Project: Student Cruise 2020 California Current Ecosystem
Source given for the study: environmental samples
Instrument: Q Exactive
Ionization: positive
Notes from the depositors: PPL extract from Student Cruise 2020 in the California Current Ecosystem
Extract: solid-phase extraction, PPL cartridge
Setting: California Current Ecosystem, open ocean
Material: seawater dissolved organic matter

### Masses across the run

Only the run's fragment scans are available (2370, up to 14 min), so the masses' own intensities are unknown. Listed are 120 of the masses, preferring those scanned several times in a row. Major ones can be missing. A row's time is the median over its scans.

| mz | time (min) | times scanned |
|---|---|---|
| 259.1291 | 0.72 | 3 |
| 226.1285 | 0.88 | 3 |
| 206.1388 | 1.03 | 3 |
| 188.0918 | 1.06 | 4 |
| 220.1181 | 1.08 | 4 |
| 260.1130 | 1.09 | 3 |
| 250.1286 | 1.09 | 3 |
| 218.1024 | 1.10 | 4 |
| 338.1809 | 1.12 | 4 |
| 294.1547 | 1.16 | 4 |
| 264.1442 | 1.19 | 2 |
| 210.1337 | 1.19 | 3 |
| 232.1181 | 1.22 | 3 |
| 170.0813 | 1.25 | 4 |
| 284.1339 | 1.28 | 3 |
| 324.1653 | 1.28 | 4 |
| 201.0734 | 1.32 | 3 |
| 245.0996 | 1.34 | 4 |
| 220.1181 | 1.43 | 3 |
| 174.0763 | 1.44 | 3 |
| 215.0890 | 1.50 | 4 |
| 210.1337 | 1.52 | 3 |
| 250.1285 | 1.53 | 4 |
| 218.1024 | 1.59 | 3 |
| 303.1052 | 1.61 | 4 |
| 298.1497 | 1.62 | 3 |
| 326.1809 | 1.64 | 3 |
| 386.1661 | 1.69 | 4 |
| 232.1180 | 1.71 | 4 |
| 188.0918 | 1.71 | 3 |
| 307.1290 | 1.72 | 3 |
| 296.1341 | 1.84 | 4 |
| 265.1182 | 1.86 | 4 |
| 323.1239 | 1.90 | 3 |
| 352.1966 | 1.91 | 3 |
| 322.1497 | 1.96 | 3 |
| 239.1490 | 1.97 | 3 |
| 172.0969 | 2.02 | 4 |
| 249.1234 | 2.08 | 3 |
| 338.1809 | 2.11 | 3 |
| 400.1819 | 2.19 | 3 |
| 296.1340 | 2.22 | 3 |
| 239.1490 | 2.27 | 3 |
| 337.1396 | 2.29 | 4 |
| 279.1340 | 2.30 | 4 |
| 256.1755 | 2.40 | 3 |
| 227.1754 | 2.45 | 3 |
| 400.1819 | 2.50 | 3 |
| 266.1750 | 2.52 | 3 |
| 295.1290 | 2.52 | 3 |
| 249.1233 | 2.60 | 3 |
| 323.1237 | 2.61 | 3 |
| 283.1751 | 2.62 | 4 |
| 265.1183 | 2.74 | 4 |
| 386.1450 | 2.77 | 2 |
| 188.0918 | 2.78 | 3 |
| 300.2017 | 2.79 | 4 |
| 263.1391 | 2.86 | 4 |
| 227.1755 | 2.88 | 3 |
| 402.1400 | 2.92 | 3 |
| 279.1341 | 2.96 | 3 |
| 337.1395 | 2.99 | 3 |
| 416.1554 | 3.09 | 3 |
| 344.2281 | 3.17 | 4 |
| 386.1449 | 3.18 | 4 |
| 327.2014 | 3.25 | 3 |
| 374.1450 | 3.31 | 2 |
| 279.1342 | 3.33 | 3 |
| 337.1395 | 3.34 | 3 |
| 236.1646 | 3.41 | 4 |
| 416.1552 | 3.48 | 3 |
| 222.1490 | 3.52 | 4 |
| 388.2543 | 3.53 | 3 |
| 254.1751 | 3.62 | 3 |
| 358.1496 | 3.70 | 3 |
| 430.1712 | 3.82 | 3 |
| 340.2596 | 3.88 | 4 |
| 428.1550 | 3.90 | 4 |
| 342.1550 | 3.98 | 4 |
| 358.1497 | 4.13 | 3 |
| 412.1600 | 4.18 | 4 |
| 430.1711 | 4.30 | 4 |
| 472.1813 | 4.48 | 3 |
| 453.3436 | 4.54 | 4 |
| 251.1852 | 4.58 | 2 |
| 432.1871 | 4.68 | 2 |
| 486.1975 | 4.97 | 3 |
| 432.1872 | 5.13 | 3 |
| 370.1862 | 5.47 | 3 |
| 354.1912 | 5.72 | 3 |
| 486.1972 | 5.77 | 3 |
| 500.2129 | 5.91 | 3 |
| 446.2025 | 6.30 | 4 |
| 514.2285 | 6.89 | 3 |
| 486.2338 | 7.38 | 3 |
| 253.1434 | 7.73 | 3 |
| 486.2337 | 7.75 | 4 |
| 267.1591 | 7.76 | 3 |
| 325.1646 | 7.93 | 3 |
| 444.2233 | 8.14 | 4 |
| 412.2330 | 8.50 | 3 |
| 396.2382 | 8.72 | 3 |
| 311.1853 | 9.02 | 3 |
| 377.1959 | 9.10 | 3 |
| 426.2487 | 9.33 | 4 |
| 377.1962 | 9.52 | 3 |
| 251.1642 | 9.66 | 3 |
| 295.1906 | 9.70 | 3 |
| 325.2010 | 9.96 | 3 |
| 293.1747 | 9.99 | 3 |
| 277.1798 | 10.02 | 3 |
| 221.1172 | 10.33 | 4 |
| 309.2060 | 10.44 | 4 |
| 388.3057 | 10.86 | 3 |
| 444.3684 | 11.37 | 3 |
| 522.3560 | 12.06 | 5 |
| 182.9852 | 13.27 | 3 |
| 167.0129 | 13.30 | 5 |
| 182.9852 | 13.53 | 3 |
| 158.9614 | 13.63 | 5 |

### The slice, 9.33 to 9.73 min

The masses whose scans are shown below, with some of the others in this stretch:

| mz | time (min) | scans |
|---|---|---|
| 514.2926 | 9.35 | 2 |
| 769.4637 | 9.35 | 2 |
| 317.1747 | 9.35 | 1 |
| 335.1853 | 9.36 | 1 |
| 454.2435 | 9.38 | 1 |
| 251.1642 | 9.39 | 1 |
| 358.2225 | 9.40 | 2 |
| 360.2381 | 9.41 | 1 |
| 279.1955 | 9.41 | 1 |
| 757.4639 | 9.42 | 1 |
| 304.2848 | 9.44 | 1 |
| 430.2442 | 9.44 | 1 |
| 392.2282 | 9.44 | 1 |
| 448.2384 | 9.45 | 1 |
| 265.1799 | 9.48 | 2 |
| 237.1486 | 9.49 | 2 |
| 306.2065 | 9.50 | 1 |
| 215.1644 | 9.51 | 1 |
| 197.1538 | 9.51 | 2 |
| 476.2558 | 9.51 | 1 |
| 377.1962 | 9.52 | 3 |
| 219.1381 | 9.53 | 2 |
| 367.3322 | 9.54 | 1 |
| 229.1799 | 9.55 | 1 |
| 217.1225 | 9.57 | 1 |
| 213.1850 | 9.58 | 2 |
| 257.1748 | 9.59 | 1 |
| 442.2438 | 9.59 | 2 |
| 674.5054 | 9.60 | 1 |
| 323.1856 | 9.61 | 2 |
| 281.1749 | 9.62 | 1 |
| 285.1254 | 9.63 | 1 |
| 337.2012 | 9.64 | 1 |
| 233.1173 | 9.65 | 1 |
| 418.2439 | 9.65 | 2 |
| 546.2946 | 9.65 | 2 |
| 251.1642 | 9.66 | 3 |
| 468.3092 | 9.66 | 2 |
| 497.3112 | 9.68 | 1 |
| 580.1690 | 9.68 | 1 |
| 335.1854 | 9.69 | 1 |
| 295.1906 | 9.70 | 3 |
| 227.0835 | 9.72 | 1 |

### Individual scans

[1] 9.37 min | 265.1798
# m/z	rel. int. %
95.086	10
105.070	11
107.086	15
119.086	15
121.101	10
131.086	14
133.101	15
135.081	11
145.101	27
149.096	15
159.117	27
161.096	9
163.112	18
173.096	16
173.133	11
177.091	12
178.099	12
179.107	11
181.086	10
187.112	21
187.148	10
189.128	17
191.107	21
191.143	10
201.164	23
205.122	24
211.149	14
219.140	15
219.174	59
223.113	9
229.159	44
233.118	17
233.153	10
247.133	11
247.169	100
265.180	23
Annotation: Fragments: 247.169 C16H23O2+, 229.159 C16H21O+, 219.174 C15H23O+, 145.101 C11H13+. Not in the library, but it fragments like parthenolide (C=C1C(=O)OC2C1CCC(C)=CCCC1(C)OC21) offset by +16.0313 = +CH4. That gives C16H24O3 ([M+H]+). The link is tentative.

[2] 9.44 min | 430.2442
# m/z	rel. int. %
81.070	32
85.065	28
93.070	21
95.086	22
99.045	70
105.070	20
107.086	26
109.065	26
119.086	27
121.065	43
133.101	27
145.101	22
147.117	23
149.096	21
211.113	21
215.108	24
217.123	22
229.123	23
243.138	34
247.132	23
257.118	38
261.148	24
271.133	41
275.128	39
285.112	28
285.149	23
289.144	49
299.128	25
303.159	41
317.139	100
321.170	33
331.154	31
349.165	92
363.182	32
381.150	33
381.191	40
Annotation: Peaks explained: 349.165 C19H25O6+, 317.139 C18H21O5+, 99.045 C5H7O2+. Likely formula C21H32O8 ([M+NH4]+, ion C21H36NO8+).

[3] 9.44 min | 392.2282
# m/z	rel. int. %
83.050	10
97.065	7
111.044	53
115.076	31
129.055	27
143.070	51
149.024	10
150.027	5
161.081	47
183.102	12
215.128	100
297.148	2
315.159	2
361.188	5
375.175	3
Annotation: Peaks explained: 215.128 C11H19O4+, 161.081 C7H13O4+, 143.070 C7H11O3+, 111.044 C6H7O2+. Likely formula C18H30O8 ([M+NH4]+, ion C18H34NO8+).
Candidates for C18H30O8 [M+NH4]+, with the chance of each: COC(=O)CCCCC(=O)OCCCCOC(=O)CCCCC(=O)OC: 0.31 | none of these: 0.69

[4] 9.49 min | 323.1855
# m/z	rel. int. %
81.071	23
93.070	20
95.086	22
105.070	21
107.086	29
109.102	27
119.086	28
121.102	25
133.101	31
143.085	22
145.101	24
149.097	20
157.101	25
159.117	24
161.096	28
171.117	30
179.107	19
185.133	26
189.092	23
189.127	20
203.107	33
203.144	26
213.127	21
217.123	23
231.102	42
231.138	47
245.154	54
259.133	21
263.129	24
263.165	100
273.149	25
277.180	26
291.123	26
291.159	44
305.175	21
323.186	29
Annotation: The ion is C18H27O5+.

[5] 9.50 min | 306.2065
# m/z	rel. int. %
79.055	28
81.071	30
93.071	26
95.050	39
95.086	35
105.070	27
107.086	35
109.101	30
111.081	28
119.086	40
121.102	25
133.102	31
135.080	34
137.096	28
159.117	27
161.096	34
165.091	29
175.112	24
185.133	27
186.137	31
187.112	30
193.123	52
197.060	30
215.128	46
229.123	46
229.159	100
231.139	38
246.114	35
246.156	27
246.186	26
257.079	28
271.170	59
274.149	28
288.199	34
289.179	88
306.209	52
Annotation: Assigned product ions: 271.170 C18H23O2+, 229.159 C16H21O+. The ion is C18H28NO3+.

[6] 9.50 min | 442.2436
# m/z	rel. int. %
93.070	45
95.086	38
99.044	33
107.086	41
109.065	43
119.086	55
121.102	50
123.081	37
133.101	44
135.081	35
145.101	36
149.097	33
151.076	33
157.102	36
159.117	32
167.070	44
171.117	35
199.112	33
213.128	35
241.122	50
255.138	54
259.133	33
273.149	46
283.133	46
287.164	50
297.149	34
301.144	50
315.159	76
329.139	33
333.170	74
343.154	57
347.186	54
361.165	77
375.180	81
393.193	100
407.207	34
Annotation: Likely formula C22H32O8 ([M+NH4]+, ion C22H36NO8+).

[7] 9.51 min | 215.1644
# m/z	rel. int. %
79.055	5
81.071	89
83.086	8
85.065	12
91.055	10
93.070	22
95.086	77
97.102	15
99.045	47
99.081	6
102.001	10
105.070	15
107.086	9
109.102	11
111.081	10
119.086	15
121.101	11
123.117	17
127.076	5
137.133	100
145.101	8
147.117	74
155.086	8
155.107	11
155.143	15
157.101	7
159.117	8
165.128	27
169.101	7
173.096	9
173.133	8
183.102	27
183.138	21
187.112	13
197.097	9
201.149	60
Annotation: Peaks explained: 137.133 C10H17+, 95.086 C7H11+, 81.071 C6H9+. Likely formula C12H22O3 ([M+H]+, ion C12H23O3+).

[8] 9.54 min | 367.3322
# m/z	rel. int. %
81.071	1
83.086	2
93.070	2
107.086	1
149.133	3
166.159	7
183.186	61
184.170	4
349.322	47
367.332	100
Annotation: Assigned product ions: 349.322 C22H41N2O+, 183.186 C11H23N2+. The ion is C22H43N2O2+. Likely class: Lactams.

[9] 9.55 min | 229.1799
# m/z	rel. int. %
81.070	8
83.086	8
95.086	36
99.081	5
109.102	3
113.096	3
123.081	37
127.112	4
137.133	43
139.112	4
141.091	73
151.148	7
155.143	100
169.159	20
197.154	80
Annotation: Likely formula C13H24O3 ([M+H]+, ion C13H25O3+).

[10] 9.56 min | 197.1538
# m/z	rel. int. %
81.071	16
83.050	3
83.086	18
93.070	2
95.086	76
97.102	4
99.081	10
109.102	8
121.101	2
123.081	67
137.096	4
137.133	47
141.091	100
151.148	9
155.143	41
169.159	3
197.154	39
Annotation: Comes out with scan 7, and the two masses fit one molecule, C12H22O3, as [M+H]+ there and [M+H-H2O]+ here. So this ion is probably C12H21O2+.

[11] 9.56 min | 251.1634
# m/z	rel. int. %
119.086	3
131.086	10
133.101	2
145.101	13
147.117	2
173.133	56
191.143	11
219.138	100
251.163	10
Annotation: Likely formula C15H22O3 ([M+H]+, ion C15H23O3+).
Candidates for C15H22O3 [M+H]+, with the chance of each: C=C1C2CCC(C)(C)C1CCC(=O)C2C(=O)OC: 0.06 | 3-(2-adamantyl)-2-(methoxymethyl)prop-2-enoic acid, COCC(=CC1C2CC3CC(C2)CC1C3)C(=O)O: 0.04 | none of these: 0.90

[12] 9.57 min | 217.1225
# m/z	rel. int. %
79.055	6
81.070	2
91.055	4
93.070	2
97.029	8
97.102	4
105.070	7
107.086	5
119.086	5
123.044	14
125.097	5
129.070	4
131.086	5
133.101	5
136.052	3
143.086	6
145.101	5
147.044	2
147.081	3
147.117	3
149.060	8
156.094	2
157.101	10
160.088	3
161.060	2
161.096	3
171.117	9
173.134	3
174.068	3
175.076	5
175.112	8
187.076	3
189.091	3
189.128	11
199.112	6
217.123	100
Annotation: The ion is C14H17O2+.

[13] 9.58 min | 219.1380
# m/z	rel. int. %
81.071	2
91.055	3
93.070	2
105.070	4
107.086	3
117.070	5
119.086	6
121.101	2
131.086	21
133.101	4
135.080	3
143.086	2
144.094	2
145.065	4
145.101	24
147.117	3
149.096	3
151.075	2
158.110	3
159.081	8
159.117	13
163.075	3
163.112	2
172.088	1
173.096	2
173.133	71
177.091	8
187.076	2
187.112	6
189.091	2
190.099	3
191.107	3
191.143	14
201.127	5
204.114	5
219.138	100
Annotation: Assigned product ions: 173.133 C13H17+, 145.101 C11H13+. The ion is C14H19O2+. Possibly formed in the source.

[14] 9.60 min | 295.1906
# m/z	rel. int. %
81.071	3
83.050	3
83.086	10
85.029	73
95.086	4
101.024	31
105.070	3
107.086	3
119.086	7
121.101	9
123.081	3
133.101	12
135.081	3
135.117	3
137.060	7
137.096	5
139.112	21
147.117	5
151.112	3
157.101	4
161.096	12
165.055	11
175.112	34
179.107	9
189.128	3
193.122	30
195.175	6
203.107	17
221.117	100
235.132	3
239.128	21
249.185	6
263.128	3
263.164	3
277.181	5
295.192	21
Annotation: Likely formula C17H26O4 ([M+H]+, ion C17H27O4+).

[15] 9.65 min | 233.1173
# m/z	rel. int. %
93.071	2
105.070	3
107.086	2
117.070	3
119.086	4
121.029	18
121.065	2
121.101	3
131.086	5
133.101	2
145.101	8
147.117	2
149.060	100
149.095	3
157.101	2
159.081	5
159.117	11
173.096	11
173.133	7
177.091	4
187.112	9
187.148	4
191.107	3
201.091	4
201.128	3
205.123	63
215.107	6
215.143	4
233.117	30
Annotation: The ion is C14H17O3+. Likely class: Organooxygen compounds.

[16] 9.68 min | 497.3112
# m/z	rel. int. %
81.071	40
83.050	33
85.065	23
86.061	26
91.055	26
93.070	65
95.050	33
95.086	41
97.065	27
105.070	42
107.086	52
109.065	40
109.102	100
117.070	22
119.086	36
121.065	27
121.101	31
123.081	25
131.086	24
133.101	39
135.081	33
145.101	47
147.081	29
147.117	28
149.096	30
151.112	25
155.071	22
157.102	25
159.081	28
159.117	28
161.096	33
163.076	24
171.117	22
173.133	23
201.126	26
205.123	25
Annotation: Assigned product ions: 109.102 C8H13+, 93.070 C7H9+. The ion is C27H45O8+.

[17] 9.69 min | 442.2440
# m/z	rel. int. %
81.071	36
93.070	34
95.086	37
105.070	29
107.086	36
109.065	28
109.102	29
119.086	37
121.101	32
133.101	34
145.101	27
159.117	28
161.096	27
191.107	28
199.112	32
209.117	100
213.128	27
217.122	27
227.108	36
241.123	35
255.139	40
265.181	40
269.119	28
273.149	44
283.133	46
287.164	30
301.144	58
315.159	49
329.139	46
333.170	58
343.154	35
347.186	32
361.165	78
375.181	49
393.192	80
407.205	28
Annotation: Fragment formulas: 393.192 C21H29O7+, 375.181 C21H27O6+, 361.165 C20H25O6+, 333.170 C19H25O5+, 329.139 C19H21O5+, 265.181 C16H25O3+. Likely formula C22H32O8 ([M+NH4]+, ion C22H36NO8+).

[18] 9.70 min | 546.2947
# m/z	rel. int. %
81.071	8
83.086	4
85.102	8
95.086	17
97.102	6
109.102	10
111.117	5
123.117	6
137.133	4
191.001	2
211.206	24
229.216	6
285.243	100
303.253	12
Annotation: Fragment formulas: 285.243 C17H33O3+, 211.206 C14H27O+, 95.086 C7H11+. Tentatively the lipid SQMG 14:0 (C23H44O11S, [M+NH4]+).

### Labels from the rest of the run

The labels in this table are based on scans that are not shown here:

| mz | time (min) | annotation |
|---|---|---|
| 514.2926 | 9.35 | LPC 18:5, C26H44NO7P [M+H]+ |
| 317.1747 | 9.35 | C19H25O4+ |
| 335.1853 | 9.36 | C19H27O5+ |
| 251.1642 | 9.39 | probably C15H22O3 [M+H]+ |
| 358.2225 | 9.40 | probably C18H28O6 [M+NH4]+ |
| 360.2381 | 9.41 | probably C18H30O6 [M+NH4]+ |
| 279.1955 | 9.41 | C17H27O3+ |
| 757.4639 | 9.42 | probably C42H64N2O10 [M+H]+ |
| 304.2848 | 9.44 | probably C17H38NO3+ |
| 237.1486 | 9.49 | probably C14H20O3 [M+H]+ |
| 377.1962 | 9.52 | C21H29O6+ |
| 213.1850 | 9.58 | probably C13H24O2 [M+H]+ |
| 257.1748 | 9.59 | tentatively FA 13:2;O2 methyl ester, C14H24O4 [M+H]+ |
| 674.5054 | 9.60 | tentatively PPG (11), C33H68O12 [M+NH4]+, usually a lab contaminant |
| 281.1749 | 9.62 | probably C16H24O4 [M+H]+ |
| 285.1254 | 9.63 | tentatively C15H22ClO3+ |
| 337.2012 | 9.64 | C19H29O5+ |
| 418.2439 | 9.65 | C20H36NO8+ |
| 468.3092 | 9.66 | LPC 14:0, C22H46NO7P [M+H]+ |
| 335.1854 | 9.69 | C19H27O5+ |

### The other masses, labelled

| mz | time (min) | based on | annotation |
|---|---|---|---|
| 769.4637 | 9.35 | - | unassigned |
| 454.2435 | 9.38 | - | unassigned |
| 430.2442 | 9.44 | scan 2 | probably C21H32O8 [M+NH4]+ |
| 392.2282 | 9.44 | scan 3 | probably C18H30O8 [M+NH4]+ |
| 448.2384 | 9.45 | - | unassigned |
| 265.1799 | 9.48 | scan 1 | probably C16H24O3 [M+H]+ |
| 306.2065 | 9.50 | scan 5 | C18H28NO3+ |
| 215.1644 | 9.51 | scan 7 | probably C12H22O3 [M+H]+ |
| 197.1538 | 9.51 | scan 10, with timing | probably [M+H-H2O]+ of the molecule that gives 215.1644 (C12H22O3) |
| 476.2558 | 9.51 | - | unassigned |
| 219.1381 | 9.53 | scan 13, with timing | probably [M+H-H2O]+ of the molecule that gives 237.1486 (C14H20O3) |
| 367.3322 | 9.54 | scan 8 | C22H43N2O2+ |
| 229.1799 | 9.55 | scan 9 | probably C13H24O3 [M+H]+ |
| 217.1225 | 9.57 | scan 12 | C14H17O2+ |
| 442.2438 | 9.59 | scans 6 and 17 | probably C22H32O8 [M+NH4]+ |
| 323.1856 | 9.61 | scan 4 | C18H27O5+ |
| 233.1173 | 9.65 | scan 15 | C14H17O3+ |
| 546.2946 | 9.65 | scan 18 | tentatively SQMG 14:0, C23H44O11S [M+NH4]+ |
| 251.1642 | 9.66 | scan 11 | probably C15H22O3 [M+H]+ |
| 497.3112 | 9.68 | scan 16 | C27H45O8+ |
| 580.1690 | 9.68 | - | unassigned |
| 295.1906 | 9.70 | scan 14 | probably C17H26O4 [M+H]+ |
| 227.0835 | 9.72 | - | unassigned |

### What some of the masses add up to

- At 9.49 min, 2 masses probably come from one molecule, C14H20O3: 237.1486 [M+H]+ and 219.1381 [M+H-H2O]+.
- At 9.51 min, 2 masses probably come from one molecule, C12H22O3: 215.1644 [M+H]+ and 197.1538 [M+H-H2O]+.